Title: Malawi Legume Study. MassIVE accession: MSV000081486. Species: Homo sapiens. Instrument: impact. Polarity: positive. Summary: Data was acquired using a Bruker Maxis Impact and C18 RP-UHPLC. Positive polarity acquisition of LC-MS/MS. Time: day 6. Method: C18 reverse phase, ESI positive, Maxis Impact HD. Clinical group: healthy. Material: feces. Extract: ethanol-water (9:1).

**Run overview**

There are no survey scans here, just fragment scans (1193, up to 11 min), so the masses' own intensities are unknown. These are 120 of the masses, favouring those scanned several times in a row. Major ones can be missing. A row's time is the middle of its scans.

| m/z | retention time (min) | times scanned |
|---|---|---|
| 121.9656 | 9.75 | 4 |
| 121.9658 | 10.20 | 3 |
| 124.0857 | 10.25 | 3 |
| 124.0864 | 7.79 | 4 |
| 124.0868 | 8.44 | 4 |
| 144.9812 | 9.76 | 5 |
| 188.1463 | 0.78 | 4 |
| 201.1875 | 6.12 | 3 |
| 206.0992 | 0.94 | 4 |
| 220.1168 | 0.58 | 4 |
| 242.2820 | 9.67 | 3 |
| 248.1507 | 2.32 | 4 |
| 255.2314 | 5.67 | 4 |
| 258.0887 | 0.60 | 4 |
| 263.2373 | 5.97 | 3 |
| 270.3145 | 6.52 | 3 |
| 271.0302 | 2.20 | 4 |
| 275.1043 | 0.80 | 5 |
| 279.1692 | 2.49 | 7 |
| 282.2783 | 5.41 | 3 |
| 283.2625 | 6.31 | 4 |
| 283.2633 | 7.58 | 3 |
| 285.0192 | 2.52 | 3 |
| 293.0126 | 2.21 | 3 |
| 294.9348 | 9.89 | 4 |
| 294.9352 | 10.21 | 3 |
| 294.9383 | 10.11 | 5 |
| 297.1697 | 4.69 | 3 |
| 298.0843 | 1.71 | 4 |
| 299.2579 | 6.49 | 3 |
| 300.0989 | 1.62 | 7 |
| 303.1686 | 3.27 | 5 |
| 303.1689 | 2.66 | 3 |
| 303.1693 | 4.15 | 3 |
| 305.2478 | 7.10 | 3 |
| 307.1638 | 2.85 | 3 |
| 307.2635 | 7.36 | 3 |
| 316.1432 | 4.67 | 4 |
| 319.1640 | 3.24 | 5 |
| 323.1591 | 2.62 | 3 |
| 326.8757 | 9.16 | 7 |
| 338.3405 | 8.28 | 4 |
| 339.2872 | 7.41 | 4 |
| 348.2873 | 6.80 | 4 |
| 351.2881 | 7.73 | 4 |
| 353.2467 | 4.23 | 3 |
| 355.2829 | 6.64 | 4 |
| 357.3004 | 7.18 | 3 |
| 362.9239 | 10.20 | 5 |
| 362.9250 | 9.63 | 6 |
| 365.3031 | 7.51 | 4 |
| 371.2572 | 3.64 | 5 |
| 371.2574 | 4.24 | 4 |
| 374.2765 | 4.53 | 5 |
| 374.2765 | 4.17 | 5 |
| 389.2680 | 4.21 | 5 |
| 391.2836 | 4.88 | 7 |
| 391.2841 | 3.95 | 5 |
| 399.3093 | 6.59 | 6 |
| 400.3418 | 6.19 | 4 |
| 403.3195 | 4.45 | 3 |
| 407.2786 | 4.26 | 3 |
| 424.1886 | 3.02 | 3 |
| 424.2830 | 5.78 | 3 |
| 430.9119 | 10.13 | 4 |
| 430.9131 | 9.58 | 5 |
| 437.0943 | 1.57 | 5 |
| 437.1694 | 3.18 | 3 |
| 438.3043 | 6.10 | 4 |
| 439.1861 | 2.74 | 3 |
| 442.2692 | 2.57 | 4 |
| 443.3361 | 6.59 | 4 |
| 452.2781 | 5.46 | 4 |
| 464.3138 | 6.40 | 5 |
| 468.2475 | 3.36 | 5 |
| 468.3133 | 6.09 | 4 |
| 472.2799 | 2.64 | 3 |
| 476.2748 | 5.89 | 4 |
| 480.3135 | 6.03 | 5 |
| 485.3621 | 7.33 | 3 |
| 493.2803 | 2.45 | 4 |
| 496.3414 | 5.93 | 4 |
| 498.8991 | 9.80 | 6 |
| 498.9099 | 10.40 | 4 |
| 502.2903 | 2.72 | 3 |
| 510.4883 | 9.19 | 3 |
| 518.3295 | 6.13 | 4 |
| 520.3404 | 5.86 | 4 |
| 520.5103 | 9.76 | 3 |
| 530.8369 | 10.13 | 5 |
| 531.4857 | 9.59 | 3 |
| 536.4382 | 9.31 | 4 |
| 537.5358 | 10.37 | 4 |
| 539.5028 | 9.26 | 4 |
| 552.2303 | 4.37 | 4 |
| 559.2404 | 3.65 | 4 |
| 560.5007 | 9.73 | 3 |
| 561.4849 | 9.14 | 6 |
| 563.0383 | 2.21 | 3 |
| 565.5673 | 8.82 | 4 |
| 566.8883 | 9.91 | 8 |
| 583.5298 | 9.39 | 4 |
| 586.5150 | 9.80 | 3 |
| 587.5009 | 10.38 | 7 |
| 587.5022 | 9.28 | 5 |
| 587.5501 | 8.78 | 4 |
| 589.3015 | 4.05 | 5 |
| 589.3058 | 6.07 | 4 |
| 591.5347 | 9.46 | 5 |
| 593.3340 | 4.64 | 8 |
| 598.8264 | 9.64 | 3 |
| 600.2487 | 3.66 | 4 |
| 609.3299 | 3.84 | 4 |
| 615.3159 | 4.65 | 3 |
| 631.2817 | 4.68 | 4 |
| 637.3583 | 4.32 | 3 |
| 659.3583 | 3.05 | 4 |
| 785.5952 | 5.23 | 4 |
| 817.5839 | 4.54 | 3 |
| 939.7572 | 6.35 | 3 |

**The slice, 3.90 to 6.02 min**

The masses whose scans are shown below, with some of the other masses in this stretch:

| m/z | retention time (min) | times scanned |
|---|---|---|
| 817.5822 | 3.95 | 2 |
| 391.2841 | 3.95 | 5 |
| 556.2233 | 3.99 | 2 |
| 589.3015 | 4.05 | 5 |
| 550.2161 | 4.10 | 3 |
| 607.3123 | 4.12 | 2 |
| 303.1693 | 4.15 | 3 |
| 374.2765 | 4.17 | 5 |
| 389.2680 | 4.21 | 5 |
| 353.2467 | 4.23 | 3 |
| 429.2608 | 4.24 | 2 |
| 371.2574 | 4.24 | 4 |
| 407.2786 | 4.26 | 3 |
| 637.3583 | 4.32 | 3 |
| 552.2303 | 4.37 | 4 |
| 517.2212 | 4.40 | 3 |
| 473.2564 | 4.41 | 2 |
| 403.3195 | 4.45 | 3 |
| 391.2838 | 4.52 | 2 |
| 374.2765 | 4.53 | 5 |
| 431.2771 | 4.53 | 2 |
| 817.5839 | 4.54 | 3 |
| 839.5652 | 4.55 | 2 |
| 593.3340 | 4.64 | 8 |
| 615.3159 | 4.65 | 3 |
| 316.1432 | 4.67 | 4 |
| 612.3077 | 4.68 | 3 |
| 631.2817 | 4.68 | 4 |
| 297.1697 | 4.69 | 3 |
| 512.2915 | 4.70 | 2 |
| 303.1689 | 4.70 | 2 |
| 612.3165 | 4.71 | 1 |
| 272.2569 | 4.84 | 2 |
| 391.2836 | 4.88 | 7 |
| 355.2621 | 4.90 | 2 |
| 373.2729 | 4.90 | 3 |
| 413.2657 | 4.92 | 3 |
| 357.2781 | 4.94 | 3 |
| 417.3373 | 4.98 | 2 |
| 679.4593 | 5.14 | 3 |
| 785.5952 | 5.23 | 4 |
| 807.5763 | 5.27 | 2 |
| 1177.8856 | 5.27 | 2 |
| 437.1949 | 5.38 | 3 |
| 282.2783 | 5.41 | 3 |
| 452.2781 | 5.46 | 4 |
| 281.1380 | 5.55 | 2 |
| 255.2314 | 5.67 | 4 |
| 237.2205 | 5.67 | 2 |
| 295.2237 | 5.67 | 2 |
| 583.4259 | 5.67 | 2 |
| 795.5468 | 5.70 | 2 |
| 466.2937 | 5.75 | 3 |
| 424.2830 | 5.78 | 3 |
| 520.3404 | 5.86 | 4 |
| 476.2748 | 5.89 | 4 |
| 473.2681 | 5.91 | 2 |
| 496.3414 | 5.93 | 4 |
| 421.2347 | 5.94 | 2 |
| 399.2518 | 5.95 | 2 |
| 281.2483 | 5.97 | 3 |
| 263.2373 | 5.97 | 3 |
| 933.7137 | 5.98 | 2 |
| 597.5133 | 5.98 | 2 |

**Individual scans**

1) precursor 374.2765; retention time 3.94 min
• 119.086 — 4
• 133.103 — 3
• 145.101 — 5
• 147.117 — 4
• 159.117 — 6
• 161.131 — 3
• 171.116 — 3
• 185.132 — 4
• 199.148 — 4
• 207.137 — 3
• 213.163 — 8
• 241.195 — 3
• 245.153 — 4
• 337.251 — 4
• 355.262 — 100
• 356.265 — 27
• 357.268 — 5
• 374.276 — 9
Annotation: Candidate ion formulas, none certain: C22H36N3O2+ 0.15. By mass alone: 159.117 C12H15+.

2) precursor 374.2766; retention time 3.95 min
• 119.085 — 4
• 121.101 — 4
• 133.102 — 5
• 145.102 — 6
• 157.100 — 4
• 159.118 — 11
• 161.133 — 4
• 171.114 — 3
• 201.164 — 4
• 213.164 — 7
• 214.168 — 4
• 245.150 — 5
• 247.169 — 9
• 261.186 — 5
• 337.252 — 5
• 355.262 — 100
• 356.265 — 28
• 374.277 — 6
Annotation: Candidate ion formulas, none certain: C22H36N3O2+ 0.16. By mass alone: 145.102 C11H13+.

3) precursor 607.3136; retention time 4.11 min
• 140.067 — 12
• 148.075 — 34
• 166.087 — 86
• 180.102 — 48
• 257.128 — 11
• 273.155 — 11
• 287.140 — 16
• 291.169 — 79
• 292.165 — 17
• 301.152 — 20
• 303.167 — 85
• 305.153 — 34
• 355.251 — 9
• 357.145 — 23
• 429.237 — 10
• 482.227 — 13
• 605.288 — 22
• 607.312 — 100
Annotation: C33H43N4O7+; most likely C33H42N4O7 as [M+H]+. No structure assigned. (p = 0.88). Likely class: Tetrapyrroles and derivatives.
Fragment ions: m/z 148.075 C9H10NO+ | m/z 166.087 C9H12NO2+ | m/z 180.102 C10H14NO2+ | m/z 257.128 C15H17N2O2+ | m/z 273.155 C11H21N4O4+ | m/z 292.165 C15H22N3O3+ | m/z 303.167 C12H23N4O5+ | m/z 305.153 C21H21O2+ | m/z 607.312 C33H43N4O7+ (precursor)

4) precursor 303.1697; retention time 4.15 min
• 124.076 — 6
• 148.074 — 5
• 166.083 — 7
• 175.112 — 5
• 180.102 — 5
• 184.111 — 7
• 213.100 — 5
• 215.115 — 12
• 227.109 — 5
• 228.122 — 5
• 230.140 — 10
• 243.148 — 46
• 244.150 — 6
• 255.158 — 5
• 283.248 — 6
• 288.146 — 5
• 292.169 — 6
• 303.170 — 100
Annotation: C17H23N2O3+; most likely C17H22N2O3 as [M+H]+. No structure assigned. A better scan would help confirm this. (p = 0.89).
Possible structures for C17H22N2O3 [M+H]+ (probability): 19% CCC1=C(C)C(=O)NC1=Cc1[nH]c(C)c(CCC(=O)O)c1C | 9% CCC1=C(C)C(=O)NC1=Cc1cc(C)c(CCCC(=O)O)[nH]1 | 9% CCC1=C(CC)C(=Cc2[nH]cc(CCC(=O)O)c2C)NC1=O | 8% CC=C1C(=Cc2[nH]cc(CCC(=O)OC)c2C)NC(=O)C1C | 4% CCC1=C(C)C(=Cc2[nH]cc(CCC(=O)OC)c2C)NC1=O | 51% none of these
Fragment ions: m/z 124.076 C7H10NO+ (loss of C10H13NO2) | m/z 148.074 C9H10NO+ (loss of C8H13NO2) | m/z 175.112 C12H15O+ (loss of C5H8N2O2) | m/z 180.102 C10H14NO2+ (loss of C7H9NO) | m/z 184.111 C13H14N+ (loss of C4H9NO3) | m/z 213.100 C13H13N2O+ (loss of C4H10O2) | m/z 227.109 C15H15O2+ (loss of C2H8N2O) | m/z 243.148 C15H19N2O+ (loss of C2H4O2) | m/z 303.170 C17H23N2O3+ (precursor)

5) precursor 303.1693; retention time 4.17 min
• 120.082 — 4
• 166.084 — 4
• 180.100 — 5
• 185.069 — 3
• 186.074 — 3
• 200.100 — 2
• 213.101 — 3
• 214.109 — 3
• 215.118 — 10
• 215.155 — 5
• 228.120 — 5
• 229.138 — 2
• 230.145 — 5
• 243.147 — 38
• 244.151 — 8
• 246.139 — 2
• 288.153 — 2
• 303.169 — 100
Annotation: [M+H]+ of C17H22N2O3; a weak lead is CCC1=C(C)C(=O)NC1=Cc1[nH]c(C)c(CCC(=O)O)c1C or something close to it. A better scan would help confirm this. (p = 0.50).
Possible structures for C17H22N2O3 [M+H]+ (probability): 21% CCC1=C(C)C(=O)NC1=Cc1[nH]c(C)c(CCC(=O)O)c1C | 8% CCC1=C(CC)C(=Cc2[nH]cc(CCC(=O)O)c2C)NC1=O | 6% CCC1=C(C)C(=O)NC1=Cc1cc(C)c(CCCC(=O)O)[nH]1 | 5% CCC1=C(C)C(=Cc2[nH]cc(CCC(=O)OC)c2C)NC1=O | 3% CCC1=C(C)C(=O)NC1=Cc1[nH]cc(CCC(=O)OC)c1C | 57% none of these
Fragment ions: m/z 120.082 C8H10N+ (loss of C9H13NO3) | m/z 180.100 C10H14NO2+ (loss of C7H9NO) | m/z 185.069 C11H9N2O+ (loss of C6H14O2) | m/z 213.101 C13H13N2O+ (loss of C4H10O2) | m/z 215.118 C13H15N2O+ (loss of C4H8O2) | m/z 215.155 C14H19N2+ (loss of C3H4O3) | m/z 243.147 C15H19N2O+ (loss of C2H4O2) | m/z 303.169 C17H23N2O3+ (precursor)

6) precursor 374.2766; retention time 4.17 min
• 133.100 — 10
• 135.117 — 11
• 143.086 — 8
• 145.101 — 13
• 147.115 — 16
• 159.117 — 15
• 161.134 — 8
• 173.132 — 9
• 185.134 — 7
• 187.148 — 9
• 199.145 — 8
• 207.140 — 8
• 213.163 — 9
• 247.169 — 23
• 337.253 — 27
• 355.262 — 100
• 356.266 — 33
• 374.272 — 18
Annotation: Candidate ion formulas, none certain: C22H36N3O2+ 0.20. By mass alone: 159.117 C12H15+, 145.101 C11H13+, 135.117 C10H15+.

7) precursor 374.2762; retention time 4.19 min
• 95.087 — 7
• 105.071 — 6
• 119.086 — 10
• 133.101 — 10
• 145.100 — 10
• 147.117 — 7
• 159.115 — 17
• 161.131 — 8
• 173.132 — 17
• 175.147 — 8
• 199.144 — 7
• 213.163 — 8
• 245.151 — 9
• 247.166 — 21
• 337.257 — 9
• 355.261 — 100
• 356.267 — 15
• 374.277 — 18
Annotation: Candidate ion formulas, none certain: C22H36N3O2+ 0.09. Mass differences fit H2O to 356.267. By mass alone: 119.086 C9H11+.

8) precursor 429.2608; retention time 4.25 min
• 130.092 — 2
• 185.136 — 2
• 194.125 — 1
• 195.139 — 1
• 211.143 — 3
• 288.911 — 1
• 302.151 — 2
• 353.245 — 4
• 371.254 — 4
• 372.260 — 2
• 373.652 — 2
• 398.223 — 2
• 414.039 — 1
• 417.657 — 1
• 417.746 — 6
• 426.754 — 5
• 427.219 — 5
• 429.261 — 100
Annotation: Tentative composition C24H38NaO5+. A better scan would help confirm this.

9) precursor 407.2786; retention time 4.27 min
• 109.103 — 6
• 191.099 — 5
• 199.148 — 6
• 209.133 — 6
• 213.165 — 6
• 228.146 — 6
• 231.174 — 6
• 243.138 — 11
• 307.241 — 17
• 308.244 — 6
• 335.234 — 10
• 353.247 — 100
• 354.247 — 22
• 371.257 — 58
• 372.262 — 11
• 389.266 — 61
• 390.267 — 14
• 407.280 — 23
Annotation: [M+H]+ of C24H38O5; best candidate, uncertain: 3-alpha-7-beta-12-keto, CC(CCC(=O)O)C1CCC2C3C(O)CC4CC(O)CCC4(C)C3CC(=O)C12C. (p = 0.55). Likely class: Steroids and steroid derivatives.
Possible structures for C24H38O5 [M+H]+ (probability): 55% 3-alpha-7-beta-12-keto, CC(CCC(=O)O)C1CCC2C3C(O)CC4CC(O)CCC4(C)C3CC(=O)C12C | 5% 3alpha,12beta-Dihydroxy-11-oxo-5beta-cholan-24-oic Acid, CC(CCC(=O)O)C1CCC2C3CCC4CC(O)CCC4(C)C3C(=O)C(O)C12C | 4% CC(CCC(=O)O)C1CC(=O)C2C3CCC4CC(O)CCC4(C)C3CC(O)C12C | 36% none of these
Fragment ions: m/z 199.148 C15H19+ | m/z 209.133 C16H17+ | m/z 213.165 C16H21+ (loss of C8H18O5) | m/z 231.174 C16H23O+ (loss of C8H16O4) | m/z 307.241 C23H31+ | m/z 335.234 C24H31O+ | m/z 353.247 C24H33O2+ (loss of 3 H2O) | m/z 371.257 C24H35O3+ (loss of 2 H2O) | m/z 389.266 C24H37O4+ (loss of H2O) | m/z 407.280 C24H39O5+ (precursor)

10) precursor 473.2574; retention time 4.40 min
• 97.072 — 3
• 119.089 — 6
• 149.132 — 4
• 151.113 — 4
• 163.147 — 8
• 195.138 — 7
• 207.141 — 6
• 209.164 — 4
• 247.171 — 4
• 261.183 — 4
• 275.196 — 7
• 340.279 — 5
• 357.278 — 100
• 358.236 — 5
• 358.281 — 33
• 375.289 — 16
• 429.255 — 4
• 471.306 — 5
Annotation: Ion formula C24H41O7S+; adduct and structure open. Some main peaks are unassigned, so the spectrum may be mixed.

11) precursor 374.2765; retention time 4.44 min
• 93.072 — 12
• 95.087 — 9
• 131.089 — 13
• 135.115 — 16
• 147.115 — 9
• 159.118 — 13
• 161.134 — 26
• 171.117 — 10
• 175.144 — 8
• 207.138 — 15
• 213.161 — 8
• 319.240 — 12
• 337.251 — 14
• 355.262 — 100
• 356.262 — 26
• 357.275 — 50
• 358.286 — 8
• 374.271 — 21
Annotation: Candidate ion formulas, none certain: C22H36N3O2+ 0.12. By mass alone: 95.087 C7H11+.

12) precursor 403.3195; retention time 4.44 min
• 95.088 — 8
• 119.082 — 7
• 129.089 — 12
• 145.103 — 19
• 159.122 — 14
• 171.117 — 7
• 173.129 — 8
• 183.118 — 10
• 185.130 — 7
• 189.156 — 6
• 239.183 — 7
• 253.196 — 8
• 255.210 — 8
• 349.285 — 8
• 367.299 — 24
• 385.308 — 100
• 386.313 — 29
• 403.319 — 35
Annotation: C26H43O3+; most likely C26H42O3 as [M+H]+. No structure assigned. A better scan would help confirm this. (p = 0.76).
Fragment ions: m/z 129.089 C7H13O2+ | m/z 171.117 C13H15+ | m/z 183.118 C14H15+ | m/z 255.210 C19H27+ (loss of C7H16O3) | m/z 367.299 C26H39O+ (loss of 2 H2O) | m/z 385.308 C26H41O2+ (loss of H2O) | m/z 403.319 C26H43O3+ (precursor)

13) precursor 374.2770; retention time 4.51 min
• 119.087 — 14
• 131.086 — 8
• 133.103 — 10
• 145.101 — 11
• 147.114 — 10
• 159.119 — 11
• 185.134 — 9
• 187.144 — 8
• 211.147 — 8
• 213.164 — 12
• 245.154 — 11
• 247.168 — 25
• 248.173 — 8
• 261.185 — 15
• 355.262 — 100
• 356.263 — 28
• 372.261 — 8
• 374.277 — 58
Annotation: Candidate ion formulas, none certain: C22H36N3O2+ 0.22. By mass alone: 145.101 C11H13+.

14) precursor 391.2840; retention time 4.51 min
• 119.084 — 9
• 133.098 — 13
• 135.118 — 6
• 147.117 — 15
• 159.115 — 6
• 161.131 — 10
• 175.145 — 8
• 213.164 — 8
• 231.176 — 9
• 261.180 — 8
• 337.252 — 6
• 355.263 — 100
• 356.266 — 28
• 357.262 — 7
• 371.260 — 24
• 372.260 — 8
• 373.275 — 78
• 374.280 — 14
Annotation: Ion formula C24H39O4+; adduct and structure open. (p = 1.00). Likely class: Steroids and steroid derivatives.
Possible structures (probability): 6% 3beta-Hydroxy-11-oxo-5beta-cholan-24-oic Acid, CC(CCC(=O)O)C1CCC2C3CCC4CC(O)CCC4(C)C3C(=O)CC12C as [M+H]+ | 4% cholic acid, CC(CCC(=O)O)C1CCC2C3C(O)CC4CC(O)CCC4(C)C3CC(O)C12C as [M+H-H2O]+ | 4% 3a,7k-chenodeoxy-cholic-acid, CC(CCC(=O)O)C1CCC2C3C(=O)CC4CC(O)CCC4(C)C3CCC12C as [M+H]+ | 86% none of these
Fragment ions: m/z 119.084 C9H11+ | m/z 135.118 C10H15+ | m/z 147.117 C11H15+ | m/z 161.131 C12H17+ | m/z 213.164 C16H21+ (loss of C8H18O4) | m/z 231.176 C16H23O+ (loss of C8H16O3) | m/z 337.252 C24H33O+ (loss of 3 H2O) | m/z 355.263 C24H35O2+ (loss of 2 H2O) | m/z 373.275 C24H37O3+ (loss of H2O)

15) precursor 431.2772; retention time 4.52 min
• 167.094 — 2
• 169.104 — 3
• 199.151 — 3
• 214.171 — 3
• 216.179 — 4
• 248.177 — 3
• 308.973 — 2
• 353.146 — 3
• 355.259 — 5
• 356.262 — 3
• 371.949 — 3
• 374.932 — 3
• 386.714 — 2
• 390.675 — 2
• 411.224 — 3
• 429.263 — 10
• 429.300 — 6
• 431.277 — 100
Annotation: Tentative composition C24H40NaO5+. A better scan would help confirm this.

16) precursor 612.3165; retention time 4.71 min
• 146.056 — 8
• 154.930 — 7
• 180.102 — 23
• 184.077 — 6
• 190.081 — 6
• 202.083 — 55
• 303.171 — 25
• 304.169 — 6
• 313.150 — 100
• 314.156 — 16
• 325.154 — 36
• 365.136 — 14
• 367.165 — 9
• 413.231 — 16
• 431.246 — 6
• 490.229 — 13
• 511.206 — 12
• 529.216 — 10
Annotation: Tentative composition C35H42N5O5+. (p = 0.66).
Fragment ions: m/z 146.056 C4H8N3O3+ | m/z 180.102 C10H14NO2+ | m/z 184.077 C12H10NO+ | m/z 190.081 C6H12N3O4+ | m/z 202.083 C7H12N3O4+ | m/z 303.171 C17H23N2O3+ | m/z 304.169 C21H22NO+ | m/z 313.150 C13H21N4O5+ | m/z 490.229 C28H32N3O5+ (loss of C7H10N2)

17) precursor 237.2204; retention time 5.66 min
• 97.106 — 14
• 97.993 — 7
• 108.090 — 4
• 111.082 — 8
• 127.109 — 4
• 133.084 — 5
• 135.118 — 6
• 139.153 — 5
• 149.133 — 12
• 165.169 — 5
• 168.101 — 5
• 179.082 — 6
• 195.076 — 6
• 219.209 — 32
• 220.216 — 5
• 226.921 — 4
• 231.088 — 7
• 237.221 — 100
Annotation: Ion formula C16H29O+; adduct and structure open.

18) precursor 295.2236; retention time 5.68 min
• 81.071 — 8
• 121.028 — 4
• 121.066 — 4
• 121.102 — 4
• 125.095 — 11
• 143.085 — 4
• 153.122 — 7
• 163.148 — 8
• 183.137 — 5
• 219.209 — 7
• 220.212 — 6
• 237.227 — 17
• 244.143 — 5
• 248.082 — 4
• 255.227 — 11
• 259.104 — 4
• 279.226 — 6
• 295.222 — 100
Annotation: By mass alone: 163.148 C12H19+, 121.102 C9H13+, 81.071 C6H9+.

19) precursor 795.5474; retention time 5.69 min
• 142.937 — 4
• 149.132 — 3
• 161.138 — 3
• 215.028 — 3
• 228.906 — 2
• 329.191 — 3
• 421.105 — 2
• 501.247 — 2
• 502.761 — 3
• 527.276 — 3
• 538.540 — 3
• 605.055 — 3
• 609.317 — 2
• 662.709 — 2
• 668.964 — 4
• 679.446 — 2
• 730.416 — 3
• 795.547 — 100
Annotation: Tentative composition C39H80NaO14+. Another ion of the same compound would help confirm this.

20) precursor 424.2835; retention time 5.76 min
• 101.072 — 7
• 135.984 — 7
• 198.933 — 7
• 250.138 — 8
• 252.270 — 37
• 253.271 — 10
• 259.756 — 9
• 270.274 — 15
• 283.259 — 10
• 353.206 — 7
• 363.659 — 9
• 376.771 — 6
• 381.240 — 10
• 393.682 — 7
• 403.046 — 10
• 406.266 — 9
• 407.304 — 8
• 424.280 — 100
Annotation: Tentative composition C20H43NO6P+. A better scan would help confirm this.

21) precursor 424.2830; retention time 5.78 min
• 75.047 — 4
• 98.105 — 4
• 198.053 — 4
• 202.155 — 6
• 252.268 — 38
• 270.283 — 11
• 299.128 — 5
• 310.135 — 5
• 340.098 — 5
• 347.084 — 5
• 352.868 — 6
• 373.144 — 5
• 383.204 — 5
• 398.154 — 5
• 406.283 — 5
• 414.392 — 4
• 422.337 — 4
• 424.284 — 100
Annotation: Tentative composition C20H43NO6P+. A better scan would help confirm this.

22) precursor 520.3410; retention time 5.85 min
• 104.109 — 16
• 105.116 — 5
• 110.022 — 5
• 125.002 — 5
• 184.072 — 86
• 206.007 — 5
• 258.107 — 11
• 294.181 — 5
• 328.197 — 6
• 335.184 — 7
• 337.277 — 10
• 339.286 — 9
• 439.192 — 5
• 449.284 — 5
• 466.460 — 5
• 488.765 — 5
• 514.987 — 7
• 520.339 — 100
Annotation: A weak lead: LPC 18:2, C26H50NO7P, [M+H]+. (p = 0.58).
Fragment ions: m/z 110.022 C5H4NO2+ | m/z 184.072 C5H15NO4P+ | m/z 294.181 C13H29NO4P+ | m/z 339.286 C21H39O3+ (loss of C5H12NO4P) | m/z 449.284 C26H42O4P+ | m/z 520.339 C26H51NO7P+ (precursor)

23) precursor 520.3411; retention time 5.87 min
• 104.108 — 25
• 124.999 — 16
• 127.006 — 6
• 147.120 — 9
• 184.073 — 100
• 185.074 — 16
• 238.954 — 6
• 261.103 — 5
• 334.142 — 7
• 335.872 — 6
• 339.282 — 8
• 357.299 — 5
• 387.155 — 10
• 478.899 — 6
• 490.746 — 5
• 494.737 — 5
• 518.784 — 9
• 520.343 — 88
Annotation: A weak lead: LPC 18:2, C26H50NO7P, [M+H]+. (p = 0.58).
Fragment ions: m/z 104.108 C5H14NO+ | m/z 124.999 C2H6O4P+ | m/z 184.073 C5H15NO4P+ | m/z 334.142 C14H25NO6P+ (loss of C12H26O) | m/z 357.299 C21H41O4+ (loss of C5H10NO3P) | m/z 520.343 C26H51NO7P+ (precursor)

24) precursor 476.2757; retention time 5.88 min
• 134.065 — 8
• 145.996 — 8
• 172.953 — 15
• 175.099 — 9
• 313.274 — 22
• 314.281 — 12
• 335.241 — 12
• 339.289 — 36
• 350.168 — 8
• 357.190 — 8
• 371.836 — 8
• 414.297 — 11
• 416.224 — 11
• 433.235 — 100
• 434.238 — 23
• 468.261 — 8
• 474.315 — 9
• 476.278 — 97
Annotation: Likely the lipid LPE 16:0 (C21H44NO7P, [M+Na]+). (p = 0.72).
Fragment ions: m/z 313.274 C19H37O3+ (loss of C2H7NNaO4P) | m/z 339.289 C19H40NaO3+ (loss of C2H4NO4P) | m/z 350.168 C13H30NNaO6P+ (loss of C8H14O) | m/z 433.235 C19H39NaO7P+ (loss of C2H5N) | m/z 476.278 C21H44NNaO7P+ (precursor)

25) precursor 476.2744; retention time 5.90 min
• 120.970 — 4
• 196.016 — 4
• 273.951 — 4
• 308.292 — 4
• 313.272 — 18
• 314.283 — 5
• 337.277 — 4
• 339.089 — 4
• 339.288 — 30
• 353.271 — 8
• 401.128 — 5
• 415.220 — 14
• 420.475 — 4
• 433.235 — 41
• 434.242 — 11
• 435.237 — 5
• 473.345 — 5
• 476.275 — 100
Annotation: Likely the lipid LPE 16:0 (C21H44NO7P, [M+Na]+). (p = 0.75).
Fragment ions: m/z 313.272 C19H37O3+ (loss of C2H7NNaO4P) | m/z 339.288 C19H40NaO3+ (loss of C2H4NO4P) | m/z 415.220 C19H37NaO6P+ (loss of C2H7NO) | m/z 433.235 C19H39NaO7P+ (loss of C2H5N) | m/z 476.275 C21H44NNaO7P+ (precursor)

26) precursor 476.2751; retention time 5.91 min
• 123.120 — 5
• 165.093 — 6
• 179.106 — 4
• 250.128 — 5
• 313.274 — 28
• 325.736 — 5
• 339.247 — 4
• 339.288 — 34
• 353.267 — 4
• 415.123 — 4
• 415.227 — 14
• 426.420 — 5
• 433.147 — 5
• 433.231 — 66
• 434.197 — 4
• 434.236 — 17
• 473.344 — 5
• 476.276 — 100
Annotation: A weak lead: LPE 16:0, C21H44NO7P, [M+Na]+. (p = 0.63).
Fragment ions: m/z 313.274 C19H37O3+ (loss of C2H7NNaO4P) | m/z 339.288 C19H40NaO3+ (loss of C2H4NO4P) | m/z 353.267 C19H38NaO4+ (loss of C2H6NO3P) | m/z 433.231 C19H39NaO7P+ (loss of C2H5N) | m/z 476.276 C21H44NNaO7P+ (precursor)

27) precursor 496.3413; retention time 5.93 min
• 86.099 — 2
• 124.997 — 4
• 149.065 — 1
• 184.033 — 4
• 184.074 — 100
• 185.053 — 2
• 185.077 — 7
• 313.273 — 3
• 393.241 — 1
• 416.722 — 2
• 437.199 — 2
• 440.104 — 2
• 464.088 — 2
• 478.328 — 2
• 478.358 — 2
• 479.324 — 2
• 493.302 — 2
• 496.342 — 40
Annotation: Ion formula C24H51NO7P+; adduct and structure open. A better scan would help confirm this. (p = 0.97)

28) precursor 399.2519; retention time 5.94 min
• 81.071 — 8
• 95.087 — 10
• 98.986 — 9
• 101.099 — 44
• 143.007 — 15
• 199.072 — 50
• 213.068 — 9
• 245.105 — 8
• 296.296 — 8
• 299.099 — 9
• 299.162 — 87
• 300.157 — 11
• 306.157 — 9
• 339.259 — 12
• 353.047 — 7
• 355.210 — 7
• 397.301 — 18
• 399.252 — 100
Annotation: [M+H]+ of C18H39O7P; a weak lead is Tri(butoxyethyl)phosphate, CCCCOCCOP(=O)(OCCOCCCC)OCCOCCCC or something close to it. (p = 0.59). Likely class: Organic phosphoric acids and derivatives.
Possible structures for C18H39O7P [M+H]+ (probability): 60% Tri(butoxyethyl)phosphate, CCCCOCCOP(=O)(OCCOCCCC)OCCOCCCC | 9% tris[1-(2-methylpropoxy)ethyl] phosphate, CC(C)COC(C)OP(=O)(OC(C)OCC(C)C)OC(C)OCC(C)C | 31% none of these
Fragment ions: m/z 81.071 C6H9+ | m/z 95.087 C7H11+ | m/z 98.986 H4O4P+ | m/z 199.072 C6H16O5P+ | m/z 299.162 C12H28O6P+ (loss of C6H12O) | m/z 399.252 C18H40O7P+ (precursor)

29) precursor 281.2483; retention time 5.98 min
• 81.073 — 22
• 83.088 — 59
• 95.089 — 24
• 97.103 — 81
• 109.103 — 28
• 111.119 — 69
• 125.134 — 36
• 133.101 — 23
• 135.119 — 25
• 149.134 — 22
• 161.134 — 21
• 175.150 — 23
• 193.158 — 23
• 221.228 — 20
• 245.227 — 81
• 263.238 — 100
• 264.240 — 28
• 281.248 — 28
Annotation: Ion formula C18H33O2+; adduct and structure open. A better scan would help confirm this. (p = 0.98).
Fragment ions: m/z 125.134 C9H17+ (loss of C9H16O2) | m/z 133.101 C10H13+ | m/z 149.134 C11H17+ (loss of C7H16O2) | m/z 193.158 C13H21O+ (loss of C5H12O) | m/z 221.228 C16H29+ (loss of C2H4O2) | m/z 245.227 C18H29+ (loss of 2 H2O) | m/z 263.238 C18H31O+ (loss of H2O) | m/z 281.248 C18H33O2+ (precursor)

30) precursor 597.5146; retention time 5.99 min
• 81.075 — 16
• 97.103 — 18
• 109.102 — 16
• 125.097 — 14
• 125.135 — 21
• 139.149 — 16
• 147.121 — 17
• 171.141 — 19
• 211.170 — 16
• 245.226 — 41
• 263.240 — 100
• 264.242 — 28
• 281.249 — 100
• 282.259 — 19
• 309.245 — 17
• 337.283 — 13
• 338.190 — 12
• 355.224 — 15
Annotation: Ion formula C36H69O6+; adduct and structure open. A better scan would help confirm this. Some main peaks are unassigned, so the spectrum may be mixed.

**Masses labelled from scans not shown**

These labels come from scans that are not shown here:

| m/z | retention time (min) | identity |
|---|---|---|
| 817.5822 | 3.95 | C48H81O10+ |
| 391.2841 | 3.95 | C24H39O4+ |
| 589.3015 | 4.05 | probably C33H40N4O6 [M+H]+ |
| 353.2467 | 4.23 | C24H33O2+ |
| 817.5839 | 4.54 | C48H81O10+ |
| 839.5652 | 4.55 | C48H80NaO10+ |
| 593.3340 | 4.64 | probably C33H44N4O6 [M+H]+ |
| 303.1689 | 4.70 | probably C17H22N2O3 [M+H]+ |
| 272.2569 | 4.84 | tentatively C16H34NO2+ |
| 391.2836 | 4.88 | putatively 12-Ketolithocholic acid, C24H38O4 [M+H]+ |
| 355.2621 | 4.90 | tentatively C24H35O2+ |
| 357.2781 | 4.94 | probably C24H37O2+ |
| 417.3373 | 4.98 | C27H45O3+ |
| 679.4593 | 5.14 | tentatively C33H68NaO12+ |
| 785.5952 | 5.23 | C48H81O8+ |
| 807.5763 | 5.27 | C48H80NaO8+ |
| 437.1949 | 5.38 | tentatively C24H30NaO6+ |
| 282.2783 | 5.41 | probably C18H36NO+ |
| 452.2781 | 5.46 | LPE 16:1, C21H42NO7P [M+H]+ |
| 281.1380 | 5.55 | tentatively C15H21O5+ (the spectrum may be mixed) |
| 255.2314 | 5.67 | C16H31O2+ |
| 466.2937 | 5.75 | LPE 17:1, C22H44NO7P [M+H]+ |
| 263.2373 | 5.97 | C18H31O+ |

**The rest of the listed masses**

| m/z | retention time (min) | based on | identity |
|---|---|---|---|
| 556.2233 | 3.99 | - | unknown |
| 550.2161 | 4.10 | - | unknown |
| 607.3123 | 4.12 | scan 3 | probably C33H42N4O7 [M+H]+ |
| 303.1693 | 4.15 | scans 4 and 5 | tentatively CCC1=C(C)C(=O)NC1=Cc1[nH]c(C)c(CCC(=O)O)c1C or an isomer, C17H22N2O3 [M+H]+ |
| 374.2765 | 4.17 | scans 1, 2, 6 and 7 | unknown |
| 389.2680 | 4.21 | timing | probably [M+H-H2O]+ of the molecule that gives 407.2786 (tentatively 3-alpha-7-beta-12-keto) |
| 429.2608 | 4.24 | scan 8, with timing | probably [M+Na]+ of the molecule that gives 407.2786 (tentatively 3-alpha-7-beta-12-keto) |
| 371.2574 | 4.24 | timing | probably [M+H-2H2O]+ of the molecule that gives 407.2786 (tentatively 3-alpha-7-beta-12-keto) |
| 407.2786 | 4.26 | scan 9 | tentatively 3-alpha-7-beta-12-keto, C24H38O5 [M+H]+ |
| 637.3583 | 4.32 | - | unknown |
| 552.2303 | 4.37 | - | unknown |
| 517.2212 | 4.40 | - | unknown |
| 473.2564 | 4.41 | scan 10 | probably C24H41O7S+ (the spectrum may be mixed) |
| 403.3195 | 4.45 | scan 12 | probably C26H42O3 [M+H]+ |
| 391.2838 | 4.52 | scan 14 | C24H39O4+ |
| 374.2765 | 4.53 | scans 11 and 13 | unknown |
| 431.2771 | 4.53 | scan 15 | tentatively C24H40NaO5+ |
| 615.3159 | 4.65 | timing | probably [M+Na]+ of the molecule that gives 593.3340 (C33H44N4O6) |
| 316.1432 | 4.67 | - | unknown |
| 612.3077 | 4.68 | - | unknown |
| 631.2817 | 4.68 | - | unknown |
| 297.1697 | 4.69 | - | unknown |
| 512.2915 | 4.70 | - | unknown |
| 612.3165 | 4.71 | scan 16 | tentatively C35H42N5O5+ |
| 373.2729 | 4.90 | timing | probably [M+H-H2O]+ of the molecule that gives 391.2836 (putatively 12-Ketolithocholic acid) |
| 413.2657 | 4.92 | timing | probably [M+Na]+ of the molecule that gives 391.2836 (putatively 12-Ketolithocholic acid) |
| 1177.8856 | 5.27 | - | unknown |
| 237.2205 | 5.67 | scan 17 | probably C16H29O+ |
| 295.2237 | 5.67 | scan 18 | unknown |
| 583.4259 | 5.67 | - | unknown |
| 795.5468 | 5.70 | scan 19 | tentatively C39H80NaO14+ |
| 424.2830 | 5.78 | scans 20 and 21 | tentatively C20H43NO6P+ |
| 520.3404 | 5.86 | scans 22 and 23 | tentatively LPC 18:2, C26H50NO7P [M+H]+ |
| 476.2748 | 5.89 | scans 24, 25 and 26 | likely LPE 16:0, C21H44NO7P [M+Na]+ |
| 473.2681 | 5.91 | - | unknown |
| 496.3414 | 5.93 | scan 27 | probably C24H51NO7P+ |
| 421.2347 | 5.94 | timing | probably [M+Na]+ of the molecule that gives 399.2518 (tentatively Tri(butoxyethyl)phosphate or an isomer), usually a lab contaminant |
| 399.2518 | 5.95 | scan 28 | tentatively Tri(butoxyethyl)phosphate or an isomer, C18H39O7P [M+H]+, usually a lab contaminant |
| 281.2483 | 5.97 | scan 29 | probably C18H33O2+ |
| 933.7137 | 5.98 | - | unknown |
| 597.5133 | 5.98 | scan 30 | probably C36H69O6+ (the spectrum may be mixed) |

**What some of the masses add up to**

- At 4.26 min, 4 masses probably come from one molecule, tentatively 3-alpha-7-beta-12-keto (C24H38O5): 407.2786 [M+H]+, 429.2608 [M+Na]+, 389.2680 [M+H-H2O]+ and 371.2574 [M+H-2H2O]+.
- At 4.64 min, 2 masses probably come from one molecule, C33H44N4O6: 593.3340 [M+H]+ and 615.3159 [M+Na]+.
- At 4.88 min, 3 masses probably come from one molecule, putatively 12-Ketolithocholic acid (C24H38O4): 391.2836 [M+H]+, 413.2657 [M+Na]+ and 373.2729 [M+H-H2O]+.
- At 5.95 min, 2 masses probably come from one molecule, tentatively Tri(butoxyethyl)phosphate or an isomer (C18H39O7P), usually a lab contaminant: 399.2518 [M+H]+ and 421.2347 [M+Na]+.